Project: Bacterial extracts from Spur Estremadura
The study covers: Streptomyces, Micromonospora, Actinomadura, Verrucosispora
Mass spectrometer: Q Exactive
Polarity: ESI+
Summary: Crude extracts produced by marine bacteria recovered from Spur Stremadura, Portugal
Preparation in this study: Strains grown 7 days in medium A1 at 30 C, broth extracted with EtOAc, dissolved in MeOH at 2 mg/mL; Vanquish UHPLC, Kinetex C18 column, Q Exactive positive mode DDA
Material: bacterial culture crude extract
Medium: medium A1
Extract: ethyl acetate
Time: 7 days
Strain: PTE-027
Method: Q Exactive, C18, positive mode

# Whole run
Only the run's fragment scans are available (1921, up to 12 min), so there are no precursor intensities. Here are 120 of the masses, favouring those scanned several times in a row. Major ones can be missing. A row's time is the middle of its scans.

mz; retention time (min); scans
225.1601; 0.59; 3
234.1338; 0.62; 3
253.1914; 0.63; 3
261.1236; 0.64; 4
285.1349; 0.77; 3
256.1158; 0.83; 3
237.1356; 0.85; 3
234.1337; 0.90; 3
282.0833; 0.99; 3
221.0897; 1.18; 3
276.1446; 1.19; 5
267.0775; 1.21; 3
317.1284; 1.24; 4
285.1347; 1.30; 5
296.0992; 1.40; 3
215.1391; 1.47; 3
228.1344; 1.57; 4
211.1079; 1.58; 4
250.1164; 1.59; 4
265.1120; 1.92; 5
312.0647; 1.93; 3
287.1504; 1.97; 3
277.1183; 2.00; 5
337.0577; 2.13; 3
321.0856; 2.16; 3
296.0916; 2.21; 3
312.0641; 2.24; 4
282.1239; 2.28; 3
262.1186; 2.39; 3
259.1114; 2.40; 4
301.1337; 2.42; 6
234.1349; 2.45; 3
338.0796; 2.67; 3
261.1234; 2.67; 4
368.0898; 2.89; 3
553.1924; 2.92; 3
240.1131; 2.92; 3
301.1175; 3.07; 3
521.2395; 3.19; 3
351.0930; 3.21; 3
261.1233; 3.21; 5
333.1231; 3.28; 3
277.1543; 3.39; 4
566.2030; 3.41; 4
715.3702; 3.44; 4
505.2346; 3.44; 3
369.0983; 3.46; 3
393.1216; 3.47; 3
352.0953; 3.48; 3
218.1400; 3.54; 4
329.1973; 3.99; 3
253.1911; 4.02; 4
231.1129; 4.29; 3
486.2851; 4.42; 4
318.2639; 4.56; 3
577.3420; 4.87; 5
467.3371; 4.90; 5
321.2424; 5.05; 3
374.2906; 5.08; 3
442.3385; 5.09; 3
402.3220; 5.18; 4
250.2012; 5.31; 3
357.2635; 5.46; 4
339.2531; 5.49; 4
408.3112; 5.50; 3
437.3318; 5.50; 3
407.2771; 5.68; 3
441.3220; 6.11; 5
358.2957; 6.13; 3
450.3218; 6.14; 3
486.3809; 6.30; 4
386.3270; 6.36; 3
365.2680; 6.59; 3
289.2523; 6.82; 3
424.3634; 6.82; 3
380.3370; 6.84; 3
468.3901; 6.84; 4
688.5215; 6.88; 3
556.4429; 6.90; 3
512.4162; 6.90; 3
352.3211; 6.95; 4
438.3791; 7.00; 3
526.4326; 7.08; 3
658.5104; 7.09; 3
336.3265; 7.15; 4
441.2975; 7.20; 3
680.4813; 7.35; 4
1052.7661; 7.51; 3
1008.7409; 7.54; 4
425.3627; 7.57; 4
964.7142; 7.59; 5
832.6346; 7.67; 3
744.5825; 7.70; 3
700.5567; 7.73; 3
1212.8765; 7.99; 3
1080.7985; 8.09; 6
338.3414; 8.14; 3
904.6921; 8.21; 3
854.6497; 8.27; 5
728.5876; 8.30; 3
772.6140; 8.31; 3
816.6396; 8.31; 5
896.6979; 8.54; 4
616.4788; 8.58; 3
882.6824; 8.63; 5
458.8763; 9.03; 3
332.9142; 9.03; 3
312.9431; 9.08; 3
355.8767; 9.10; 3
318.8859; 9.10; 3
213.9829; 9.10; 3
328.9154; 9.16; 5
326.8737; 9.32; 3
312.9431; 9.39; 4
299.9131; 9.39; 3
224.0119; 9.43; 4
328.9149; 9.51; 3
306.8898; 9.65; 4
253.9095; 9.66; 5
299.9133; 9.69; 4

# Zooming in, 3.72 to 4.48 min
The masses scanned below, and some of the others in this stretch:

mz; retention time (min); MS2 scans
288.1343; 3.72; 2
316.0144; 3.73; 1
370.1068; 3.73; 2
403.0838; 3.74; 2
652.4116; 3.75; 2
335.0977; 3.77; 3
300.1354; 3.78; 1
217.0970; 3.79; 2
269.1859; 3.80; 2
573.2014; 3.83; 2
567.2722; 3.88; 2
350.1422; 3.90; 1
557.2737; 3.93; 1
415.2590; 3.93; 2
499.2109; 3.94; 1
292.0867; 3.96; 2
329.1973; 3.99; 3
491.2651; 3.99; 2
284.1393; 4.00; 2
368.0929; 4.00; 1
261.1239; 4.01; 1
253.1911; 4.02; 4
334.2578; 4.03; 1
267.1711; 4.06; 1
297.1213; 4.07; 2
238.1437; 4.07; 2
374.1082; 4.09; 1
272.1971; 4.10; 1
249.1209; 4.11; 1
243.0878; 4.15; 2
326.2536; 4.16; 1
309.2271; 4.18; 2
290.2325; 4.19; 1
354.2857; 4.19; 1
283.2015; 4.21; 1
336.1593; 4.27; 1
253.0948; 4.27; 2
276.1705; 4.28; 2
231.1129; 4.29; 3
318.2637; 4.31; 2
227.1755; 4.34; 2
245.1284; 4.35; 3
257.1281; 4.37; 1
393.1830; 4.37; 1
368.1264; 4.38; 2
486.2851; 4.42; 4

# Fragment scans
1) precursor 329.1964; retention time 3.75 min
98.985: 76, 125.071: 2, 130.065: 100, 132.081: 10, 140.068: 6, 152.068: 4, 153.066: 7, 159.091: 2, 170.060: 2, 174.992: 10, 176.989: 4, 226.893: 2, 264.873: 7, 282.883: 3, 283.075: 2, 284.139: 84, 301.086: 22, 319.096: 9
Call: Neutral losses: C2H7N to 284.139. Small ions: 132.081 C9H10N+, 130.065 C9H8N+. Possible markers: 130.065 (indole methylene). No confident formula. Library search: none.

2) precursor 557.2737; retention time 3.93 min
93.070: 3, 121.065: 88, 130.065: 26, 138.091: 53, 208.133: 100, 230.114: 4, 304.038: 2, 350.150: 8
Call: Small ions: 138.091 C8H12NO+, 130.065 C9H8N+, 121.065 C8H9O+. Possible markers: 130.065 (indole methylene). No confident formula. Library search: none.

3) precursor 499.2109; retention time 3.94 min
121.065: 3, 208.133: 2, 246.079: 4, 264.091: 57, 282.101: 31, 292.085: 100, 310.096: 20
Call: Tentative formulas, best first: C23H35N2O8S+ 0.17. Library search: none.

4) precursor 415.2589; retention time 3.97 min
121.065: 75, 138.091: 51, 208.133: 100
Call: The ion is C24H35N2O4+. Confidence 1.00.
Assigned peaks:
- 208.133: C12H18NO2+
- 138.091: C8H12NO+
- 121.065: C8H9O+

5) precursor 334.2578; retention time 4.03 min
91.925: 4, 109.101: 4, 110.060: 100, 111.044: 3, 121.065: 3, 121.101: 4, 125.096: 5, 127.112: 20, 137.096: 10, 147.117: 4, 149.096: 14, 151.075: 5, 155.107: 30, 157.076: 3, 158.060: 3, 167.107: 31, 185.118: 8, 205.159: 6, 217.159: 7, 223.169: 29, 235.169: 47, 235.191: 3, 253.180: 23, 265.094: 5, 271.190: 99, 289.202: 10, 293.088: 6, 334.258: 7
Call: The ion is C17H36NO5+. Confidence 0.93.
Assigned peaks:
- 334.258: C17H36NO5+ precursor
- 289.202: C15H29O5+ (C2H7N lost)
- 271.190: C15H27O4+
- 253.180: C15H25O3+
- 235.169: C15H23O2+
- 223.169: C14H23O2+
- 217.159: C15H21O+
- 205.159: C14H21O+
- 167.107: C10H15O2+
- 155.107: C9H15O2+
- 151.075: C9H11O2+
- 149.096: C10H13O+
- 137.096: C9H13O+
- 127.112: C8H15O+
- 125.096: C8H13O+
- 109.101: C8H13+

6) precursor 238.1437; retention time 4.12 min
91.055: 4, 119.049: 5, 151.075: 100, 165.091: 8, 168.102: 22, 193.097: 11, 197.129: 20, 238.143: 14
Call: Ion C13H20NO3+, likely [M+H]+ of C13H19NO3; structure open. Confidence 0.96. Likely class: Phenols.
Ranked candidates for C13H19NO3 [M+H]+:
- CCCC(=O)NCCc1ccc(O)c(OC)c1 (in silico) (14%)
- COc1cc(CCNC(=O)C(C)C)ccc1O (in silico) (5%)
- something else (81%)
Assigned peaks:
- 238.143: C13H20NO3+ precursor
- 168.102: C9H14NO2+ (C4H6O lost)
- 165.091: C10H13O2+ (C3H7NO lost)
- 151.075: C9H11O2+ (C4H9NO lost)
- 119.049: C8H7O+

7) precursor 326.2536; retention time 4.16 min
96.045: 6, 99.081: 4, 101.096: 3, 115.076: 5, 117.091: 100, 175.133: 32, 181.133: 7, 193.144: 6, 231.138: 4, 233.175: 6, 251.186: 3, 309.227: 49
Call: [M+NH4]+ of C15H32O6; a weak lead is PPG (5), CC(O)COC(C)COC(C)COC(C)COC(C)CO or something close to it. Confidence 0.56. Likely class: Organooxygen compounds.
Ranked candidates for C15H32O6 [M+NH4]+:
- PPG (5), CC(O)COC(C)COC(C)COC(C)COC(C)CO (33%)
- OCCCOCCCOCCCOCCCOCCCO (22%)
- CC(O)COCC(C)OCC(C)OCC(C)OCC(C)O (in silico) (6%)
- CC(O)COC(C)COCC(C)OCC(C)OCC(C)O (4%)
- CC(O)COCC(C)OC(C)COCC(C)OC(C)CO (3%)
- something else (32%)
Assigned peaks:
- 309.227: C15H33O6+ (NH3 lost)
- 233.175: C12H25O4+
- 193.144: C9H21O4+
- 175.133: C9H19O3+
- 117.091: C6H13O2+
- 115.076: C6H11O2+

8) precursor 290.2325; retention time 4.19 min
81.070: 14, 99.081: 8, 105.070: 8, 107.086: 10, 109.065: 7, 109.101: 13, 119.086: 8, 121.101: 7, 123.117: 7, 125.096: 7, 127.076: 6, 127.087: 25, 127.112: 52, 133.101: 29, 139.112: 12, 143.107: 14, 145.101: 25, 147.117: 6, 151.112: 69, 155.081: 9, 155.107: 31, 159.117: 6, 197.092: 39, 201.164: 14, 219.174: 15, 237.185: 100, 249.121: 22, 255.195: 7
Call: Ion C15H32NO4+, likely [M+NH4]+ of C15H28O4; structure open. Confidence 0.90.
Assigned peaks:
- 255.195: C15H27O3+ (H2O + NH3 lost)
- 237.185: C15H25O2+ (2 H2O + NH3 lost)
- 219.174: C15H23O+
- 201.164: C15H21+
- 159.117: C12H15+
- 155.107: C9H15O2+
- 151.112: C10H15O+
- 147.117: C11H15+
- 145.101: C11H13+
- 143.107: C8H15O2+
- 139.112: C9H15O+
- 133.101: C10H13+
- 127.112: C8H15O+
- 127.076: C7H11O2+
- 125.096: C8H13O+
- 123.117: C9H15+
- 121.101: C9H13+
- 119.086: C9H11+
- 109.101: C8H13+
- 109.065: C7H9O+
- 107.086: C8H11+
- 105.070: C8H9+
- 99.081: C6H11O+
- 81.070: C6H9+

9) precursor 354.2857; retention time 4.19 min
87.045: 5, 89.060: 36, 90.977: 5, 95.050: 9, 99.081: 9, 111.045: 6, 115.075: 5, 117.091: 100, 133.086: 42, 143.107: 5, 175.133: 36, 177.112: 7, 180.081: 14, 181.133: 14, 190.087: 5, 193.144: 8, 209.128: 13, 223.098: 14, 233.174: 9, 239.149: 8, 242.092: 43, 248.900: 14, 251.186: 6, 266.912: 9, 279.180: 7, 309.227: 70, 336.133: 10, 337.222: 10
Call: Neutral losses: C2H7N to 309.227. Small ions: 143.107 C8H15O2+, 133.086 C6H13O3+, 117.091 C6H13O2+, 111.045 C6H7O2+, 99.081 C6H11O+, 95.050 C6H7O+, 89.060 C4H9O2+. Possible markers: 133.086 (polyethylene glycol unit), 89.060 (polyethylene glycol unit). No confident formula. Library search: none.

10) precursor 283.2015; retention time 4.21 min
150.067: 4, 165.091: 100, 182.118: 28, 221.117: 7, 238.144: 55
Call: Ion C15H27N2O3+, likely [M+NH4]+ of C15H23NO3; structure open. Confidence 0.85.
Ranked candidates for C15H23NO3 [M+NH4]+:
- N-[2-(3,4-dimethoxyphenyl)ethyl]pentanamide, CCCCC(=O)NCCc1ccc(OC)c(OC)c1 (34%)
- N-[2-(3,4-dimethoxyphenyl)ethyl]-3-methylbutanamide, COc1ccc(CCNC(=O)CC(C)C)cc1OC (6%)
- something else (60%)
Assigned peaks:
- 238.144: C13H20NO3+ (C2H7N lost)
- 182.118: C10H16NO2+
- 165.091: C10H13O2+

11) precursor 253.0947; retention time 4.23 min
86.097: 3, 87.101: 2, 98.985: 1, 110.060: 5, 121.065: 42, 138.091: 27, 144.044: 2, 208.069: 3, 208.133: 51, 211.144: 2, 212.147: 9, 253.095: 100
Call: The ion is C13H14N2NaO2+. Confidence 0.98. Likely class: Indoles and derivatives. Another ion of the same compound would help confirm this.
Assigned peaks:
- 253.095: C13H14N2NaO2+ precursor
- 138.091: C8H12NO+
- 121.065: C8H9O+
- 110.060: C6H8NO+

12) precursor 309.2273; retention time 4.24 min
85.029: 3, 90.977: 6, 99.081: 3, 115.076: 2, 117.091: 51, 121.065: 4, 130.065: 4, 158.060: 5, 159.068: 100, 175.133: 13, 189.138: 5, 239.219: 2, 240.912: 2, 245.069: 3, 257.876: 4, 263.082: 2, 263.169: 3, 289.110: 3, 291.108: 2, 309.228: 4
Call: Appears at about the same time as scan 7, and together they fit one molecule, C15H32O6, as [M+NH4]+ there and [M+H]+ here. The ion is then C15H33O6+.

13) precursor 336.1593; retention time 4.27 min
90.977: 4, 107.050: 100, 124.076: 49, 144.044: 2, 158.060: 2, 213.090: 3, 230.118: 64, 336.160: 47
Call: Ion C21H22NO3+, likely [M+H]+ of C21H21NO3; structure open. Confidence 0.99.
Ranked candidates for C21H21NO3 [M+H]+:
- 2-[[bis[(2-hydroxyphenyl)methyl]amino]methyl]phenol, Oc1ccccc1CN(Cc1ccccc1O)Cc1ccccc1O (47%)
- something else (53%)
Assigned peaks:
- 336.160: C21H22NO3+ precursor
- 230.118: C14H16NO2+
- 124.076: C7H10NO+
- 107.050: C7H7O+

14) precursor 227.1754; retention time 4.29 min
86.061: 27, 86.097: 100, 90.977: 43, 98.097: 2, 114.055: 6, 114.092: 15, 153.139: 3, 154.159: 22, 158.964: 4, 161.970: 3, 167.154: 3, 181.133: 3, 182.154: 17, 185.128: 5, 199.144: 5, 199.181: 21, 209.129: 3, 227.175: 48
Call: Ion C12H23N2O2+, likely [M+H]+ of C12H22N2O2; structure open. Confidence 0.76.
Ranked candidates for C12H22N2O2 [M+H]+:
- Cyclo(L-leucyl-leucyl), CC(C)CC1NC(=O)C(CC(C)C)NC1=O (44%)
- Cyclo-(Leu-Ile), CCC(C)C1N=C(O)C(CC(C)C)N=C1O (10%)
- cyclo(L-isoleucyl-isoleucyl), CCC(C)C1NC(=O)C(C(C)CC)NC1=O (6%)
- something else (40%)
Assigned peaks:
- 227.175: C12H23N2O2+ precursor
- 199.181: C11H23N2O+ (CO lost)
- 199.144: C10H19N2O2+ (C2H4 lost)
- 185.128: C9H17N2O2+ (C3H6 lost)
- 182.154: C11H20NO+ (CH3NO lost)
- 154.159: C10H20N+ (C2H3NO2 lost)
- 114.092: C6H12NO+
- 114.055: C5H8NO2+
- 86.097: C5H12N+
- 86.061: C4H8NO+

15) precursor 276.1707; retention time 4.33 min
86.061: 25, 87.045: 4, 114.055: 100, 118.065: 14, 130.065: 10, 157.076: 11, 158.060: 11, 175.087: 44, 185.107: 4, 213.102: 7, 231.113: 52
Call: Tentative composition C15H22N3O2+. Confidence 0.51.
Assigned peaks:
- 231.113: C13H15N2O2+ (C2H7N lost)
- 213.102: C13H13N2O+
- 185.107: C12H13N2+ (C3H9NO2 lost)
- 175.087: C10H11N2O+
- 158.060: C10H8NO+
- 157.076: C10H9N2+
- 130.065: C9H8N+
- 118.065: C8H8N+
- 114.055: C5H8NO2+
- 86.061: C4H8NO+

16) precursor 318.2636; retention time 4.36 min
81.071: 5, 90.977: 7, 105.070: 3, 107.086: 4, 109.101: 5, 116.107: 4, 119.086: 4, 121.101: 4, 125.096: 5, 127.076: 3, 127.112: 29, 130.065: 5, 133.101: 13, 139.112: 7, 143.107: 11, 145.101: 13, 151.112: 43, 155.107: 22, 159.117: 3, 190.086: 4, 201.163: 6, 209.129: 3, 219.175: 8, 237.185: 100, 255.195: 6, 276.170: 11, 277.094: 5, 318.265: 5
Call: Ion C17H36NO4+, likely [M+NH4]+ of C17H32O4; structure open. Confidence 0.84.
Assigned peaks:
- 318.265: C17H36NO4+ precursor
- 255.195: C15H27O3+
- 237.185: C15H25O2+
- 219.175: C15H23O+
- 201.163: C15H21+
- 155.107: C9H15O2+
- 151.112: C10H15O+
- 145.101: C11H13+
- 143.107: C8H15O2+
- 139.112: C9H15O+
- 133.101: C10H13+
- 127.112: C8H15O+
- 125.096: C8H13O+
- 109.101: C8H13+
- 81.071: C6H9+

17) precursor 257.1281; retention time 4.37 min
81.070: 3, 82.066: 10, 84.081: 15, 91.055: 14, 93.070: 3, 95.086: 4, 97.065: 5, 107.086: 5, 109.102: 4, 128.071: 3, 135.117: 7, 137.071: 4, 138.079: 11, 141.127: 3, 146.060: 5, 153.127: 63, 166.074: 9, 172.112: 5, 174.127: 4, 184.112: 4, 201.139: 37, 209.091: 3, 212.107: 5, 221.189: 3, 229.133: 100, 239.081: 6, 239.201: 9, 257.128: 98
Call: The ion is C15H17N2O2+. Confidence 0.99. Likely class: Carboxylic acids and derivatives.
Assigned peaks:
- 257.128: C15H17N2O2+ precursor
- 229.133: C14H17N2O+ (CO lost)
- 212.107: C14H14NO+ (CH3NO lost)
- 201.139: C13H17N2+ (C2O2 lost)
- 184.112: C13H14N+ (C2H3NO2 lost)
- 172.112: C12H14N+ (C3H3NO2 lost)
- 146.060: C9H8NO+
- 138.079: C7H10N2O+•
- 137.071: C7H9N2O+
- 107.086: C8H11+
- 97.065: C6H9O+
- 91.055: C7H7+
- 84.081: C5H10N+
- 82.066: C5H8N+

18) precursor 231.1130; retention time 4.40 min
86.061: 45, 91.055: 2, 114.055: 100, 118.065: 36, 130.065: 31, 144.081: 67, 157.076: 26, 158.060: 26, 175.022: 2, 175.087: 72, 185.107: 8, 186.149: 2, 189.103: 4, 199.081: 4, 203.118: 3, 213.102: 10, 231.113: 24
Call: The ion is C13H15N2O2+. Confidence 1.00.
Assigned peaks:
- 231.113: C13H15N2O2+ precursor
- 213.102: C13H13N2O+ (H2O lost)
- 185.107: C12H13N2+ (CH2O2 lost)
- 175.087: C10H11N2O+ (C3H4O lost)
- 158.060: C10H8NO+ (C3H7NO lost)
- 157.076: C10H9N2+ (C3H6O2 lost)
- 144.081: C10H10N+ (C3H5NO2 lost)
- 130.065: C9H8N+
- 118.065: C8H8N+
- 114.055: C5H8NO2+
- 86.061: C4H8NO+

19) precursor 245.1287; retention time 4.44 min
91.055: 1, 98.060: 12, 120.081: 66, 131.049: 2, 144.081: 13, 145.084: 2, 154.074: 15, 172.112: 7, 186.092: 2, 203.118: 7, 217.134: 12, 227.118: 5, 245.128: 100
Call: The ion is C14H17N2O2+. Confidence 1.00. Likely class: Carboxylic acids and derivatives.
Assigned peaks:
- 245.128: C14H17N2O2+ precursor
- 227.118: C14H15N2O+ (H2O lost)
- 217.134: C13H17N2O+ (CO lost)
- 203.118: C12H15N2O+ (C2H2O lost)
- 172.112: C12H14N+ (C2H3NO2 lost)
- 154.074: C7H10N2O2+•
- 144.081: C10H10N+
- 120.081: C8H10N+
- 98.060: C5H8NO+

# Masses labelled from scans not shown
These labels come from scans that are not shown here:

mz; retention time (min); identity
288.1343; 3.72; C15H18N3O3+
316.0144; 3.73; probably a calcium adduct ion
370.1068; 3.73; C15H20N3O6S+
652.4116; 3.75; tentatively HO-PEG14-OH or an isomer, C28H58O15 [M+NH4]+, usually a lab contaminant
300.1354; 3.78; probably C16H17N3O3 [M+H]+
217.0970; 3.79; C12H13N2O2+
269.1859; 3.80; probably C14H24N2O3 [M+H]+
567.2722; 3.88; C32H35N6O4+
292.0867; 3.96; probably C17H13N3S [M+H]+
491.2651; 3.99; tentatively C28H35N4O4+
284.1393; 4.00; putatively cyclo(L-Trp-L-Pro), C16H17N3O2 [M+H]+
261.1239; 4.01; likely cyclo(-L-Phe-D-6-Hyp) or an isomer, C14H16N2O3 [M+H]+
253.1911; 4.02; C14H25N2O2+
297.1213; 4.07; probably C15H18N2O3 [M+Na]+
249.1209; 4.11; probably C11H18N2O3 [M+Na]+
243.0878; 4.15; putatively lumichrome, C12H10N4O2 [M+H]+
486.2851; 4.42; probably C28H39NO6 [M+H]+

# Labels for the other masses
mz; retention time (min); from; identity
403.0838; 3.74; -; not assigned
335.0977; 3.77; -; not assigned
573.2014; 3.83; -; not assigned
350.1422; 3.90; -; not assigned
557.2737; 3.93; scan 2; not assigned
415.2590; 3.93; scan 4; C24H35N2O4+
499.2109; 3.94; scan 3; not assigned
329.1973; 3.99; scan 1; not assigned
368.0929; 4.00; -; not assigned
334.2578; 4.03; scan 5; C17H36NO5+
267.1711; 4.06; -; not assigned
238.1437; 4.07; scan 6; probably C13H19NO3 [M+H]+
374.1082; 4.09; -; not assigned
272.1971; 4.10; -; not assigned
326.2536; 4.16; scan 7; tentatively PPG (5) or an isomer, C15H32O6 [M+NH4]+, usually a lab contaminant
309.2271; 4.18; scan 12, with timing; probably [M+H]+ of the molecule that gives 326.2536 (tentatively PPG (5) or an isomer), usually a lab contaminant
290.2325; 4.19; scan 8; probably C15H28O4 [M+NH4]+
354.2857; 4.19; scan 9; not assigned
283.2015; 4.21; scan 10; probably C15H23NO3 [M+NH4]+
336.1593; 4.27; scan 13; probably C21H21NO3 [M+H]+
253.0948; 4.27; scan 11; probably C13H14N2NaO2+
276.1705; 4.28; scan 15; tentatively C15H22N3O2+
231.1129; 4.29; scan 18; C13H15N2O2+
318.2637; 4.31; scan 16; probably C17H32O4 [M+NH4]+
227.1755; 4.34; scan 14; probably C12H22N2O2 [M+H]+
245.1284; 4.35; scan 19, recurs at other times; C14H17N2O2+ (perhaps background, or a peak's tail)
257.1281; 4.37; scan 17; C15H17N2O2+
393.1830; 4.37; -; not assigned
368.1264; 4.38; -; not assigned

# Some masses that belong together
- At 4.16 min, 2 masses probably come from one molecule, tentatively PPG (5) or an isomer (C15H32O6), usually a lab contaminant: 326.2536 [M+NH4]+ and 309.2271 [M+H]+.